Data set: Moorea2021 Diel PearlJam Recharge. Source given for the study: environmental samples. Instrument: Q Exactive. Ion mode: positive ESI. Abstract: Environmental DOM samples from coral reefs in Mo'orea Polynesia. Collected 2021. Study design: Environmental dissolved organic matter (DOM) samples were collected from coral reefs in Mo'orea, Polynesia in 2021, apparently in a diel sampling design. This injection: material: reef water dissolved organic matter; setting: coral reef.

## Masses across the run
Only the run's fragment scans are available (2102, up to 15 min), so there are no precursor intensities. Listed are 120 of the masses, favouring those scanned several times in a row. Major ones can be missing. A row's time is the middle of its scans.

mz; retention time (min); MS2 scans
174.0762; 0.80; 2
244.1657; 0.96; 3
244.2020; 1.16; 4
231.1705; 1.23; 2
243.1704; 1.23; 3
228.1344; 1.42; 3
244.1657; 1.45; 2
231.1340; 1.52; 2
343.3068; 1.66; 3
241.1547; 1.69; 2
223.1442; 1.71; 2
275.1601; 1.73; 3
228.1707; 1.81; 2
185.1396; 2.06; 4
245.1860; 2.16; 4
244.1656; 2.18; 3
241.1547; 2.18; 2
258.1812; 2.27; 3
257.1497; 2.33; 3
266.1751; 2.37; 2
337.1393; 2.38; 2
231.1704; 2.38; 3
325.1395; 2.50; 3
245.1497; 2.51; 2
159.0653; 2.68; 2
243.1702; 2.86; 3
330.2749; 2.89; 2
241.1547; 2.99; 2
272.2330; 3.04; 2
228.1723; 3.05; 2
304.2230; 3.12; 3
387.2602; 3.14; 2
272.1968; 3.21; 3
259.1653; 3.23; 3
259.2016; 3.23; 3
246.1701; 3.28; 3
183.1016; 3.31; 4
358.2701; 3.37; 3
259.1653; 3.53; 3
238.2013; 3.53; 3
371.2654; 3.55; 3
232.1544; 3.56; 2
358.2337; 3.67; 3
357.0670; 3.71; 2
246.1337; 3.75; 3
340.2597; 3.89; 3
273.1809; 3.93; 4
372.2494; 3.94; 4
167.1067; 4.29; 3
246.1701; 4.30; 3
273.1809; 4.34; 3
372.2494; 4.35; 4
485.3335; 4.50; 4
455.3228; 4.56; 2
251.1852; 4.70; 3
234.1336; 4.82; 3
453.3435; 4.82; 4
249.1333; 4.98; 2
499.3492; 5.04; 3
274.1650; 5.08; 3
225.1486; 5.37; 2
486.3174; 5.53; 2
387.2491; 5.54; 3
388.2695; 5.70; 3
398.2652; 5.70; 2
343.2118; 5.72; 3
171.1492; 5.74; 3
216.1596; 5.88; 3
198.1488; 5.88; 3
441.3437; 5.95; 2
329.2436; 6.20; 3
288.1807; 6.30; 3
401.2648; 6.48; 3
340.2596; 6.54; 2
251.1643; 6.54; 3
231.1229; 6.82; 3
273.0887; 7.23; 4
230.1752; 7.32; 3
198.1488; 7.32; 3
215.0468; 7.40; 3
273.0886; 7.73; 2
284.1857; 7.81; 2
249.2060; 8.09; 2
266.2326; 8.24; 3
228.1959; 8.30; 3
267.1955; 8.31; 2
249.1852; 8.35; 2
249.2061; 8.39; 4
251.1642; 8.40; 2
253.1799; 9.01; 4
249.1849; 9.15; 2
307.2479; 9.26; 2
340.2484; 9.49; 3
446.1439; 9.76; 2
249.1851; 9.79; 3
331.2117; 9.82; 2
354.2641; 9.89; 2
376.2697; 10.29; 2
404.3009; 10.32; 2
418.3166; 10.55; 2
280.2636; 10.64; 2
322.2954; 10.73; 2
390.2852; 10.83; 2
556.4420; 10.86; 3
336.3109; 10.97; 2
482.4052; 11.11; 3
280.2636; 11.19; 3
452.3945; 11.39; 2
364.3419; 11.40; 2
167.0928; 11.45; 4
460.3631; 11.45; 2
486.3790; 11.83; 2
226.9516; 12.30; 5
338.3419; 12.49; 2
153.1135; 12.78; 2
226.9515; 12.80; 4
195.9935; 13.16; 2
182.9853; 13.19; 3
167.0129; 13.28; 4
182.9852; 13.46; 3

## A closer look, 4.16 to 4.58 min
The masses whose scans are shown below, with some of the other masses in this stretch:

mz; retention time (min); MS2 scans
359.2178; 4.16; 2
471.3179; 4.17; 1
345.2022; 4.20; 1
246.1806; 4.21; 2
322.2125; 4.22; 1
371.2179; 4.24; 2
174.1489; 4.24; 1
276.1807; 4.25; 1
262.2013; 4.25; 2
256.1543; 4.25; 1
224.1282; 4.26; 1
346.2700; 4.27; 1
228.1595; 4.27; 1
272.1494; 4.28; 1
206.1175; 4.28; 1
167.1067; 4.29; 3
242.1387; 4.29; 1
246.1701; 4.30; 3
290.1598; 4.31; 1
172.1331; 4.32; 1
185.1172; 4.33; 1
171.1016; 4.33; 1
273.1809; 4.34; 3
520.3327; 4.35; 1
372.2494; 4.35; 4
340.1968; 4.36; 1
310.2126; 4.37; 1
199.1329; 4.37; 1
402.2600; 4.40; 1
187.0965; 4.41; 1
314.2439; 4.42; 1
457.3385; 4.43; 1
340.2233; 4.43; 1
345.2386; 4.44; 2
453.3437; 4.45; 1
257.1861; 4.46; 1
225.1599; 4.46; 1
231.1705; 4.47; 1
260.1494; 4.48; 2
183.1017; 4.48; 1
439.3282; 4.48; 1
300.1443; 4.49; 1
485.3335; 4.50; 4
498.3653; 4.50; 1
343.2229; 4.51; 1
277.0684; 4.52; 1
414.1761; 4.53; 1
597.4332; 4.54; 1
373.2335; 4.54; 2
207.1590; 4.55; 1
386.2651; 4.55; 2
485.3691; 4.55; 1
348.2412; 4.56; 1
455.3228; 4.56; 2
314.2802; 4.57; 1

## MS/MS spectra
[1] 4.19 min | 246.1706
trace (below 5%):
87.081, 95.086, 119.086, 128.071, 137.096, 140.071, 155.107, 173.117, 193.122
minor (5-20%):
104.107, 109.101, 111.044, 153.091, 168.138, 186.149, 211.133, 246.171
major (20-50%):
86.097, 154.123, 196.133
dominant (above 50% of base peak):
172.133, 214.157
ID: Composition C12H24NO4+; not identified further. Estimated probability 1.00.
Fragment ions:
- 86.097 C5H12N+
- 104.107 C5H14NO+
- 109.101 C8H13+
- 111.044 C6H7O2+
- 128.071 C6H10NO2+
- 137.096 C9H13O+
- 153.091 C9H13O2+
- 154.123 C9H16NO+
- 168.138 C10H18NO+
- 172.133 C9H18NO2+
- 186.149 C10H20NO2+
- 196.133 C11H18NO2+
- 211.133 C12H19O3+
- 246.171 C12H24NO4+ precursor

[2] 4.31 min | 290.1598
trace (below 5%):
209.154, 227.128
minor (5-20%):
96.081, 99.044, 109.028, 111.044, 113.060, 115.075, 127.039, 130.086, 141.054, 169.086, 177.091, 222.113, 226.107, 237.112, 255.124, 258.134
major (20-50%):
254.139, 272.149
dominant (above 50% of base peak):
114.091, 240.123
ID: Composition C13H24NO6+; not identified further. Estimated probability 0.99.
Fragment ions:
- 96.081 C6H10N+
- 99.044 C5H7O2+
- 109.028 C6H5O2+
- 111.044 C6H7O2+
- 113.060 C6H9O2+
- 114.091 C6H12NO+
- 115.075 C6H11O2+
- 127.039 C6H7O3+
- 130.086 C6H12NO2+
- 141.054 C7H9O3+
- 169.086 C9H13O3+
- 177.091 C11H13O2+
- 222.113 C12H16NO3+
- 226.107 C11H16NO4+
- 227.128 C12H19O4+
- 237.112 C13H17O4+
- 240.123 C12H18NO4+
- 254.139 C13H20NO4+
- 255.124 C13H19O5+
- 258.134 C12H20NO5+
- 272.149 C13H22NO5+

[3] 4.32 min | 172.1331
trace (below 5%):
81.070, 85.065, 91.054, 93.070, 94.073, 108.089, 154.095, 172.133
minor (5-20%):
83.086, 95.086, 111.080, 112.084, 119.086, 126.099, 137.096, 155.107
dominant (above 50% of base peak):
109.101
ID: Composition C9H18NO2+; not identified further. Estimated probability 1.00.
Fragment ions:
- 81.070 C6H9+
- 83.086 C6H11+
- 95.086 C7H11+
- 109.101 C8H13+
- 111.080 C7H11O+
- 119.086 C9H11+
- 137.096 C9H13O+
- 155.107 C9H15O2+
- 172.133 C9H18NO2+ precursor

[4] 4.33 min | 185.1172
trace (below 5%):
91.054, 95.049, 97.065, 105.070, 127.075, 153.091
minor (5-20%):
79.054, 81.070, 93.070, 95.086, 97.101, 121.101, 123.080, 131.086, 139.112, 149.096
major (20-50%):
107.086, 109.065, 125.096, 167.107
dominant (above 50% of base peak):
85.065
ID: Composition C10H17O3+; not identified further. Estimated probability 0.99.
Fragment ions:
- 79.054 C6H7+
- 81.070 C6H9+
- 85.065 C5H9O+
- 91.054 C7H7+
- 93.070 C7H9+
- 95.086 C7H11+
- 97.101 C7H13+
- 107.086 C8H11+
- 109.065 C7H9O+
- 121.101 C9H13+
- 123.080 C8H11O+
- 125.096 C8H13O+
- 131.086 C10H11+
- 139.112 C9H15O+
- 149.096 C10H13O+
- 167.107 C10H15O2+

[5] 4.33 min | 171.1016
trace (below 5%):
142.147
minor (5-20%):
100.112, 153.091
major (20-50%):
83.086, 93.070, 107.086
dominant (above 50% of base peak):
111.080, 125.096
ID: Level 3: related to the [M+H]+ ion of 3-phenyllactic acid, O=C(O)C(O)Cc1ccccc1, with +H4 (+4.0313 Da). That gives C9H14O3 ([M+H]+). Likely change: four more hydrogens. The link is tentative.
Fragment ions:
- 83.086 C6H11+
- 93.070 C7H9+
- 107.086 C8H11+
- 111.080 C7H11O+
- 125.096 C8H13O+
- 153.091 C9H13O2+

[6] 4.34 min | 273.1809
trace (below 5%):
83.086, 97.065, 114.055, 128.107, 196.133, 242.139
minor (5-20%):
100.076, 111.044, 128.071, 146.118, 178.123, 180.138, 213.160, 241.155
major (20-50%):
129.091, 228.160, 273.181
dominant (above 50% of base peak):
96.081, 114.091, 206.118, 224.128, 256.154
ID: C13H25N2O4+; most likely C13H24N2O4 as [M+H]+. No structure assigned. Estimated probability 0.97. Likely class: Fatty Acyls.
Possible structures for C13H24N2O4 [M+H]+ (probability):
- COC(=O)CCCCCNC(=O)CCCCC(N)=O (in silico): 19%
- not listed: 81%
Fragment ions:
- 96.081 C6H10N+
- 100.076 C5H10NO+
- 111.044 C6H7O2+
- 114.091 C6H12NO+
- 128.071 C6H10NO2+
- 129.091 C7H13O2+
- 146.118 C7H16NO2+
- 178.123 C11H16NO+
- 180.138 C11H18NO+
- 206.118 C12H16NO2+
- 213.160 C11H21N2O2+
- 224.128 C12H18NO3+
- 228.160 C12H22NO3+
- 241.155 C12H21N2O3+
- 256.154 C13H22NO4+
- 273.181 C13H25N2O4+ precursor

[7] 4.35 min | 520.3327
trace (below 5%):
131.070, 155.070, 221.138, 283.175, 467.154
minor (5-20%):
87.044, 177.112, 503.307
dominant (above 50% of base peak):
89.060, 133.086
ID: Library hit: undecaethylene glycol; C22H46O12; [M+NH4]+; OCCOCCOCCOCCOCCOCCOCCOCCOCCOCCOCCO. Isomers are not excluded. Class: Organic oxygen compounds > Organooxygen compounds.
Fragment ions:
- 87.044 C4H7O2+
- 89.060 C4H9O2+ (*CCOCCO)
- 131.070 C6H11O3+
- 133.086 C6H13O3+ (*CCOCCOCCO)
- 177.112 C8H17O4+ (*CCOCCOCCOCCO)
- 221.138 C10H21O5+ (*CCOCCOCCOCCOCCO)
- 503.307 C22H47O12+

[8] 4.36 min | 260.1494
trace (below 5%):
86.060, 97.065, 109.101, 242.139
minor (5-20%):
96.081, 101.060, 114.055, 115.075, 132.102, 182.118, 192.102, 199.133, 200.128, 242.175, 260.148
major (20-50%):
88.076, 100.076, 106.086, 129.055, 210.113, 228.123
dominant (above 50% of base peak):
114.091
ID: C12H22NO5+; most likely C12H21NO5 as [M+H]+. No structure assigned. Estimated probability 0.91.
Fragment ions:
- 88.076 C4H10NO+
- 96.081 C6H10N+
- 97.065 C6H9O+
- 100.076 C5H10NO+
- 101.060 C5H9O2+
- 106.086 C4H12NO2+
- 114.055 C5H8NO2+
- 114.091 C6H12NO+
- 115.075 C6H11O2+
- 129.055 C6H9O3+
- 132.102 C6H14NO2+
- 182.118 C10H16NO2+
- 192.102 C11H14NO2+
- 199.133 C11H19O3+
- 200.128 C10H18NO3+
- 210.113 C11H16NO3+
- 228.123 C11H18NO4+
- 260.148 C12H22NO5+ precursor

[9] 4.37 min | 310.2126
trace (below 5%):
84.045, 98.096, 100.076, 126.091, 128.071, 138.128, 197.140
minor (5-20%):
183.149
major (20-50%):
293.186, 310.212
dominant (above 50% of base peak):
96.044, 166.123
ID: Composition C16H28N3O3+; not identified further. Estimated probability 0.99.
Fragment ions:
- 96.044 C5H6NO+
- 98.096 C6H12N+
- 166.123 C10H16NO+
- 183.149 C10H19N2O+
- 293.186 C16H25N2O3+
- 310.212 C16H28N3O3+ precursor

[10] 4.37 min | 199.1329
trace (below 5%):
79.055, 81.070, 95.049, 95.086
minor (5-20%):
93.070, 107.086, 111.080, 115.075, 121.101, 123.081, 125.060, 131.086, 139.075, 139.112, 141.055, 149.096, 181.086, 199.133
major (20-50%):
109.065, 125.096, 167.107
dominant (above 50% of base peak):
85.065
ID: C11H19O3+; most likely C11H18O3 as [M+H]+. No structure assigned. Estimated probability 0.86.
Fragment ions:
- 79.055 C6H7+
- 81.070 C6H9+
- 85.065 C5H9O+
- 93.070 C7H9+
- 95.049 C6H7O+
- 95.086 C7H11+
- 107.086 C8H11+
- 109.065 C7H9O+
- 111.080 C7H11O+
- 115.075 C6H11O2+
- 121.101 C9H13+
- 123.081 C8H11O+
- 125.060 C7H9O2+
- 125.096 C8H13O+
- 131.086 C10H11+
- 139.075 C8H11O2+
- 139.112 C9H15O+
- 141.055 C7H9O3+
- 149.096 C10H13O+
- 167.107 C10H15O2+
- 199.133 C11H19O3+ precursor

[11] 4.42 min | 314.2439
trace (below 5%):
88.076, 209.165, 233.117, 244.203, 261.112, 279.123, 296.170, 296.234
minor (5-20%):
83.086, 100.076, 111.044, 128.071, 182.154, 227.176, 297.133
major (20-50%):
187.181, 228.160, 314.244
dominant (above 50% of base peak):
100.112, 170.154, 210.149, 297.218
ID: C16H32N3O3+; most likely C16H31N3O3 as [M+H]+. No structure assigned. Estimated probability 0.93. Likely class: Fatty Acyls.
Fragment ions:
- 83.086 C6H11+
- 100.076 C5H10NO+
- 100.112 C6H14N+
- 111.044 C6H7O2+
- 128.071 C6H10NO2+
- 170.154 C10H20NO+
- 182.154 C11H20NO+
- 187.181 C10H23N2O+
- 210.149 C12H20NO2+
- 227.176 C12H23N2O2+
- 228.160 C12H22NO3+
- 296.234 C16H30N3O2+
- 297.218 C16H29N2O3+
- 314.244 C16H32N3O3+ precursor

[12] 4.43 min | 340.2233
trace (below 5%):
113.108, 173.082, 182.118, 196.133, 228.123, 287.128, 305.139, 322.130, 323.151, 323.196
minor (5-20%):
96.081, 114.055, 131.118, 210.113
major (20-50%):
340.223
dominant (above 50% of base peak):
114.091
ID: Composition C17H30N3O4+; not identified further. Estimated probability 0.91.
Fragment ions:
- 96.081 C6H10N+
- 114.055 C5H8NO2+
- 114.091 C6H12NO+
- 131.118 C6H15N2O+
- 210.113 C11H16NO3+
- 340.223 C17H30N3O4+ precursor

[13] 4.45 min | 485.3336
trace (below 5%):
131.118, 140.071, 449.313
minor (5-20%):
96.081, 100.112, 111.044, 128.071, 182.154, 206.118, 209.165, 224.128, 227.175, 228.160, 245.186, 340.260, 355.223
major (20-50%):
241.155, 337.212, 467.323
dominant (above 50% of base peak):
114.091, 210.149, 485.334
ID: C24H45N4O6+; most likely C24H44N4O6 as [M+H]+. No structure assigned. Estimated probability 0.99.
Fragment ions:
- 96.081 C6H10N+
- 100.112 C6H14N+
- 111.044 C6H7O2+
- 114.091 C6H12NO+
- 128.071 C6H10NO2+
- 131.118 C6H15N2O+
- 182.154 C11H20NO+
- 206.118 C12H16NO2+
- 209.165 C12H21N2O+
- 210.149 C12H20NO2+
- 224.128 C12H18NO3+
- 227.175 C12H23N2O2+
- 228.160 C12H22NO3+
- 241.155 C12H21N2O3+
- 245.186 C12H25N2O3+
- 337.212 C18H29N2O4+
- 340.260 C18H34N3O3+
- 355.223 C18H31N2O5+
- 449.313 C24H41N4O4+
- 467.323 C24H43N4O5+
- 485.334 C24H45N4O6+ precursor

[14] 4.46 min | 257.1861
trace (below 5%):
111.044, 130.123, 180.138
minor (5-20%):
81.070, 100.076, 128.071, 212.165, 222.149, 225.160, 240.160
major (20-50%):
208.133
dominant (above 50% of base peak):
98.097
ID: C13H25N2O3+; most likely C13H24N2O3 as [M+H]+. No structure assigned. Estimated probability 0.89.
Fragment ions:
- 81.070 C6H9+
- 98.097 C6H12N+
- 100.076 C5H10NO+
- 111.044 C6H7O2+
- 128.071 C6H10NO2+
- 180.138 C11H18NO+
- 208.133 C12H18NO2+
- 212.165 C12H22NO2+
- 222.149 C13H20NO2+
- 225.160 C12H21N2O2+
- 240.160 C13H22NO3+

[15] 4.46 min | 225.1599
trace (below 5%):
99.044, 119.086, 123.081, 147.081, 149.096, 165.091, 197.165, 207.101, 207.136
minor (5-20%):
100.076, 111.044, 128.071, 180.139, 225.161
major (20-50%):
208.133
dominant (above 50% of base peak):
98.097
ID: Composition C12H21N2O2+; not identified further. Estimated probability 0.99.
Fragment ions:
- 98.097 C6H12N+
- 99.044 C5H7O2+
- 100.076 C5H10NO+
- 111.044 C6H7O2+
- 128.071 C6H10NO2+
- 165.091 C10H13O2+
- 180.139 C11H18NO+
- 208.133 C12H18NO2+
- 225.161 C12H21N2O2+ precursor

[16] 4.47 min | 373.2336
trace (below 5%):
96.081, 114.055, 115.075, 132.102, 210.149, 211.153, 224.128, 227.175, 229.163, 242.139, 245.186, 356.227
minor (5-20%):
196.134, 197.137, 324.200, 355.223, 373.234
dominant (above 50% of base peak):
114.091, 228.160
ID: C18H33N2O6+; most likely C18H32N2O6 as [M+H]+. No structure assigned. Estimated probability 0.98.
Possible structures for C18H32N2O6 [M+H]+ (probability):
- O=C(O)CCCCCNC(=O)CCCCCNC(=O)CCCCC(=O)O (in silico): 16%
- O=C(O)CCCCCNC(=O)CCCCC(=O)NCCCCCC(=O)O: 5%
- not listed: 79%
Fragment ions:
- 114.091 C6H12NO+
- 132.102 C6H14NO2+
- 196.134 C11H18NO2+
- 228.160 C12H22NO3+
- 245.186 C12H25N2O3+
- 355.223 C18H31N2O5+
- 373.234 C18H33N2O6+ precursor

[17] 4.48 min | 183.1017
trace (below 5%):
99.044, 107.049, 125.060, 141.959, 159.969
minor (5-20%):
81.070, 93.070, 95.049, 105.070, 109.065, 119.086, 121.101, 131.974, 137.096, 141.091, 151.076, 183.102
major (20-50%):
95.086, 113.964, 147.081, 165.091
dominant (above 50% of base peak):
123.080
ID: C10H15O3+; most likely C10H14O3 as [M+H]+. No structure assigned. Estimated probability 0.89.
Fragment ions:
- 81.070 C6H9+
- 93.070 C7H9+
- 95.049 C6H7O+
- 95.086 C7H11+
- 99.044 C5H7O2+
- 105.070 C8H9+
- 109.065 C7H9O+
- 119.086 C9H11+
- 121.101 C9H13+
- 123.080 C8H11O+
- 125.060 C7H9O2+
- 137.096 C9H13O+
- 141.091 C8H13O2+
- 147.081 C10H11O+
- 151.076 C9H11O2+
- 165.091 C10H13O2+
- 183.102 C10H15O3+ precursor

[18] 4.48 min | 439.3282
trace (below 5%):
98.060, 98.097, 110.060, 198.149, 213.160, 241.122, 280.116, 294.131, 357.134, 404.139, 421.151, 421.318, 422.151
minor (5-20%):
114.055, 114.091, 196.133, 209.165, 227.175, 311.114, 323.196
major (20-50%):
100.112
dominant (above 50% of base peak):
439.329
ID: Tentative composition C23H43N4O4+. Estimated probability 0.58.
Fragment ions:
- 98.060 C5H8NO+
- 98.097 C6H12N+
- 100.112 C6H14N+
- 110.060 C6H8NO+
- 114.055 C5H8NO2+
- 114.091 C6H12NO+
- 196.133 C11H18NO2+
- 198.149 C11H20NO2+
- 209.165 C12H21N2O+
- 213.160 C11H21N2O2+
- 227.175 C12H23N2O2+
- 241.122 C16H17O2+
- 323.196 C17H27N2O4+
- 421.318 C23H41N4O3+
- 439.329 C23H43N4O4+ precursor

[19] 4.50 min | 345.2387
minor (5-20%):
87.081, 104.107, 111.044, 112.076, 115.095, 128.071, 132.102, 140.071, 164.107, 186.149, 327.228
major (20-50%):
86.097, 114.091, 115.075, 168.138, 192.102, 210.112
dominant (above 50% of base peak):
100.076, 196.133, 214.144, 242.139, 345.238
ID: C17H33N2O5+; most likely C17H32N2O5 as [M+H]+. No structure assigned. Estimated probability 0.84.
Fragment ions:
- 86.097 C5H12N+
- 87.081 C5H11O+
- 100.076 C5H10NO+
- 104.107 C5H14NO+
- 111.044 C6H7O2+
- 112.076 C6H10NO+
- 114.091 C6H12NO+
- 115.075 C6H11O2+
- 128.071 C6H10NO2+
- 132.102 C6H14NO2+
- 140.071 C7H10NO2+
- 164.107 C10H14NO+
- 168.138 C10H18NO+
- 186.149 C10H20NO2+
- 196.133 C11H18NO2+
- 214.144 C11H20NO3+
- 242.139 C12H20NO4+
- 327.228 C17H31N2O4+
- 345.238 C17H33N2O5+ precursor

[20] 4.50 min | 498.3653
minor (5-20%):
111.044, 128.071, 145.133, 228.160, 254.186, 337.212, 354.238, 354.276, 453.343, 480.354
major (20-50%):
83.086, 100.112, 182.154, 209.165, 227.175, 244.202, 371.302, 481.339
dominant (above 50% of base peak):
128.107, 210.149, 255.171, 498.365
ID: C25H48N5O5+; most likely C25H47N5O5 as [M+H]+. No structure assigned. Estimated probability 0.98.
Fragment ions:
- 83.086 C6H11+
- 100.112 C6H14N+
- 111.044 C6H7O2+
- 128.071 C6H10NO2+
- 128.107 C7H14NO+
- 145.133 C7H17N2O+
- 182.154 C11H20NO+
- 209.165 C12H21N2O+
- 210.149 C12H20NO2+
- 227.175 C12H23N2O2+
- 228.160 C12H22NO3+
- 244.202 C12H26N3O2+
- 254.186 C13H24N3O2+
- 255.171 C13H23N2O3+
- 337.212 C18H29N2O4+
- 354.238 C18H32N3O4+
- 354.276 C19H36N3O3+
- 371.302 C19H39N4O3+
- 453.343 C24H45N4O4+
- 480.354 C25H46N5O4+
- 481.339 C25H45N4O5+
- 498.365 C25H48N5O5+ precursor

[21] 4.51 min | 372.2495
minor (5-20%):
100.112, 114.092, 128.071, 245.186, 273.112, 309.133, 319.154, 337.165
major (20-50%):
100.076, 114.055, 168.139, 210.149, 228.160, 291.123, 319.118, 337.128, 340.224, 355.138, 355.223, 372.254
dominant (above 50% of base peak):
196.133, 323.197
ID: C18H34N3O5+; most likely C18H33N3O5 as [M+H]+. No structure assigned. Estimated probability 0.90.
Fragment ions:
- 100.076 C5H10NO+
- 100.112 C6H14N+
- 114.055 C5H8NO2+
- 114.092 C6H12NO+
- 128.071 C6H10NO2+
- 168.139 C10H18NO+
- 196.133 C11H18NO2+
- 210.149 C12H20NO2+
- 228.160 C12H22NO3+
- 245.186 C12H25N2O3+
- 323.197 C17H27N2O4+
- 340.224 C17H30N3O4+
- 355.223 C18H31N2O5+

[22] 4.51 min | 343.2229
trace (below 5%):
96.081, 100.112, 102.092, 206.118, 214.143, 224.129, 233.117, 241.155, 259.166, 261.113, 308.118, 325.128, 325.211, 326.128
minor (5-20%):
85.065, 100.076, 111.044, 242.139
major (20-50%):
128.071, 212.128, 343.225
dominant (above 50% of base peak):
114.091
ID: C17H31N2O5+; most likely C17H30N2O5 as [M+H]+. No structure assigned. Estimated probability 0.95.
Fragment ions:
- 85.065 C5H9O+
- 100.076 C5H10NO+
- 111.044 C6H7O2+
- 114.091 C6H12NO+
- 128.071 C6H10NO2+
- 212.128 C11H18NO3+
- 214.143 C11H20NO3+
- 224.129 C12H18NO3+
- 242.139 C12H20NO4+
- 343.225 C17H31N2O5+ precursor

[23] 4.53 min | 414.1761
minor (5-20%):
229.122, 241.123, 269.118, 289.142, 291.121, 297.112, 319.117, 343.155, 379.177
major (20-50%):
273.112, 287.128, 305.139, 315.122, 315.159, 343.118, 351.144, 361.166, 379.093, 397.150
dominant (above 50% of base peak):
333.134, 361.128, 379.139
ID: C19H28NO9+; most likely C19H24O9 as [M+NH4]+. No structure assigned. Estimated probability 0.98.
Fragment ions:
- 229.122 C15H17O2+
- 241.123 C16H17O2+
- 269.118 C17H17O3+
- 273.112 C16H17O4+
- 287.128 C17H19O4+
- 297.112 C18H17O4+
- 305.139 C17H21O5+
- 315.122 C18H19O5+
- 319.117 C17H19O6+
- 333.134 C18H21O6+
- 343.118 C19H19O6+
- 351.144 C18H23O7+
- 361.128 C19H21O7+
- 379.139 C19H23O8+
- 397.150 C19H25O9+

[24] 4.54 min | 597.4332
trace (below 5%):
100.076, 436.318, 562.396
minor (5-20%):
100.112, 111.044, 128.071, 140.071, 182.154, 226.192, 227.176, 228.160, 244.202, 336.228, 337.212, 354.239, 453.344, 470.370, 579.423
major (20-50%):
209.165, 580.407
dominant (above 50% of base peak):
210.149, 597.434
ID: C30H57N6O6+; most likely C30H56N6O6 as [M+H]+. No structure assigned. Estimated probability 0.95. Likely class: Fatty Acyls.
Possible structures for C30H56N6O6 [M+H]+ (probability):
- NC(=O)CCCCC(=O)NCCCCCCNC(=O)CCCCC(=O)NCCCCCCNC(=O)CCCCC(N)=O (in silico): 14%
- not listed: 86%
Fragment ions:
- 100.112 C6H14N+
- 111.044 C6H7O2+
- 128.071 C6H10NO2+
- 140.071 C7H10NO2+
- 182.154 C11H20NO+
- 209.165 C12H21N2O+
- 210.149 C12H20NO2+
- 226.192 C12H24N3O+
- 227.176 C12H23N2O2+
- 228.160 C12H22NO3+
- 244.202 C12H26N3O2+
- 336.228 C18H30N3O3+
- 337.212 C18H29N2O4+
- 354.239 C18H32N3O4+
- 436.318 C24H42N3O4+
- 453.344 C24H45N4O4+
- 470.370 C24H48N5O4+
- 562.396 C30H52N5O5+
- 579.423 C30H55N6O5+
- 580.407 C30H54N5O6+
- 597.434 C30H57N6O6+ precursor

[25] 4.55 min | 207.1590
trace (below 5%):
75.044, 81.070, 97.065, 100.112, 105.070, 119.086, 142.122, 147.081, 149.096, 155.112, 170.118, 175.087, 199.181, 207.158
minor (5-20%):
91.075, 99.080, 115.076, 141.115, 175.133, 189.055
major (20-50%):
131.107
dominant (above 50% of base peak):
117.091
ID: C10H23O4+; most likely C10H22O4 as [M+H]+. No structure assigned. Estimated probability 0.97. Likely class: Organooxygen compounds.
Possible structures for C10H22O4 [M+H]+ (probability):
- COCC(C)OCC(C)OCC(C)O: 6%
- 3-[3-(3-methoxypropoxy)propoxy]propan-1-ol, COCCCOCCCOCCCO: 5%
- not listed: 89%
Fragment ions:
- 91.075 C4H11O2+
- 99.080 C6H11O+
- 117.091 C6H13O2+
- 131.107 C7H15O2+
- 175.133 C9H19O3+
- 207.158 C10H23O4+ precursor

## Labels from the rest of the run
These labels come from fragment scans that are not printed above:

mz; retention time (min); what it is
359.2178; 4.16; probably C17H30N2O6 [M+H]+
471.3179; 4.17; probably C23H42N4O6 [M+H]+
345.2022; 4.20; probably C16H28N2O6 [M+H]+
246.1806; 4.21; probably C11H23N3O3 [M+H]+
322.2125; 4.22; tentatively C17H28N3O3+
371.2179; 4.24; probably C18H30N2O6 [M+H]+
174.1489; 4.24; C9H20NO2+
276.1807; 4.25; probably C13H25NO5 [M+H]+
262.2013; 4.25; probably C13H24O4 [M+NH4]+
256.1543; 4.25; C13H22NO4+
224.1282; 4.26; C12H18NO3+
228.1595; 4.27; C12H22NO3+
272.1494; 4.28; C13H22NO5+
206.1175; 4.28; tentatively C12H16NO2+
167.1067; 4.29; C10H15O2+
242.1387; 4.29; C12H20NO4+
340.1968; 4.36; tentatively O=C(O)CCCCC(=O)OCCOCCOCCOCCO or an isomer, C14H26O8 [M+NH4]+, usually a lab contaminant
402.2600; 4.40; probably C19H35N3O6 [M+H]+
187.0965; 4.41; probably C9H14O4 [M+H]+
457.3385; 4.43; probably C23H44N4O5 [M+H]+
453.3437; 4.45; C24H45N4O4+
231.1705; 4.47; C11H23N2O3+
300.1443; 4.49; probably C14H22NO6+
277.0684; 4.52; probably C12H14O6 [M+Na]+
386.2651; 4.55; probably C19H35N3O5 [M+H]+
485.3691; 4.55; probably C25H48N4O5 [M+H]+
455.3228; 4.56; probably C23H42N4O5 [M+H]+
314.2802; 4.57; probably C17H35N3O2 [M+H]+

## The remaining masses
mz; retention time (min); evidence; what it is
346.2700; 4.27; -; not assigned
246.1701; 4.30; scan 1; C12H24NO4+
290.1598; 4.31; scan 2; C13H24NO6+
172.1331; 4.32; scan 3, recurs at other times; C9H18NO2+ (perhaps background, or a peak's tail)
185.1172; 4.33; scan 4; C10H17O3+
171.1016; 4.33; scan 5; probably C9H14O3 [M+H]+
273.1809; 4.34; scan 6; probably C13H24N2O4 [M+H]+
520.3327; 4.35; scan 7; putatively undecaethylene glycol, C22H46O12 [M+NH4]+, usually a lab contaminant
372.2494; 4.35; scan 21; probably C18H33N3O5 [M+H]+
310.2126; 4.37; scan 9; C16H28N3O3+
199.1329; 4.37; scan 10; probably C11H18O3 [M+H]+
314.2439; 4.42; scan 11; probably C16H31N3O3 [M+H]+
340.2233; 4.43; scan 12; C17H30N3O4+
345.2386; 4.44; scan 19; probably C17H32N2O5 [M+H]+
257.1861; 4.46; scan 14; probably C13H24N2O3 [M+H]+
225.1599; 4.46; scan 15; C12H21N2O2+
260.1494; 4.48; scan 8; probably C12H21NO5 [M+H]+
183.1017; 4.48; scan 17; probably C10H14O3 [M+H]+
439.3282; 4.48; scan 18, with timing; probably [M+H-H2O]+ of the molecule that gives 457.3385 (C23H44N4O5)
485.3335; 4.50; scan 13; probably C24H44N4O6 [M+H]+
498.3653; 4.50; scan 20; probably C25H47N5O5 [M+H]+
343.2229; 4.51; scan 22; probably C17H30N2O5 [M+H]+
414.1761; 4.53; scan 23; probably C19H24O9 [M+NH4]+
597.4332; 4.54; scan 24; probably C30H56N6O6 [M+H]+
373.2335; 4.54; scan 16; probably C18H32N2O6 [M+H]+
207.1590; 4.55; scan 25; probably C10H22O4 [M+H]+
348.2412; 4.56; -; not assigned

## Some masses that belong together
- At 4.43 min, 2 masses probably come from one molecule, C23H44N4O5: 457.3385 [M+H]+ and 439.3282 [M+H-H2O]+.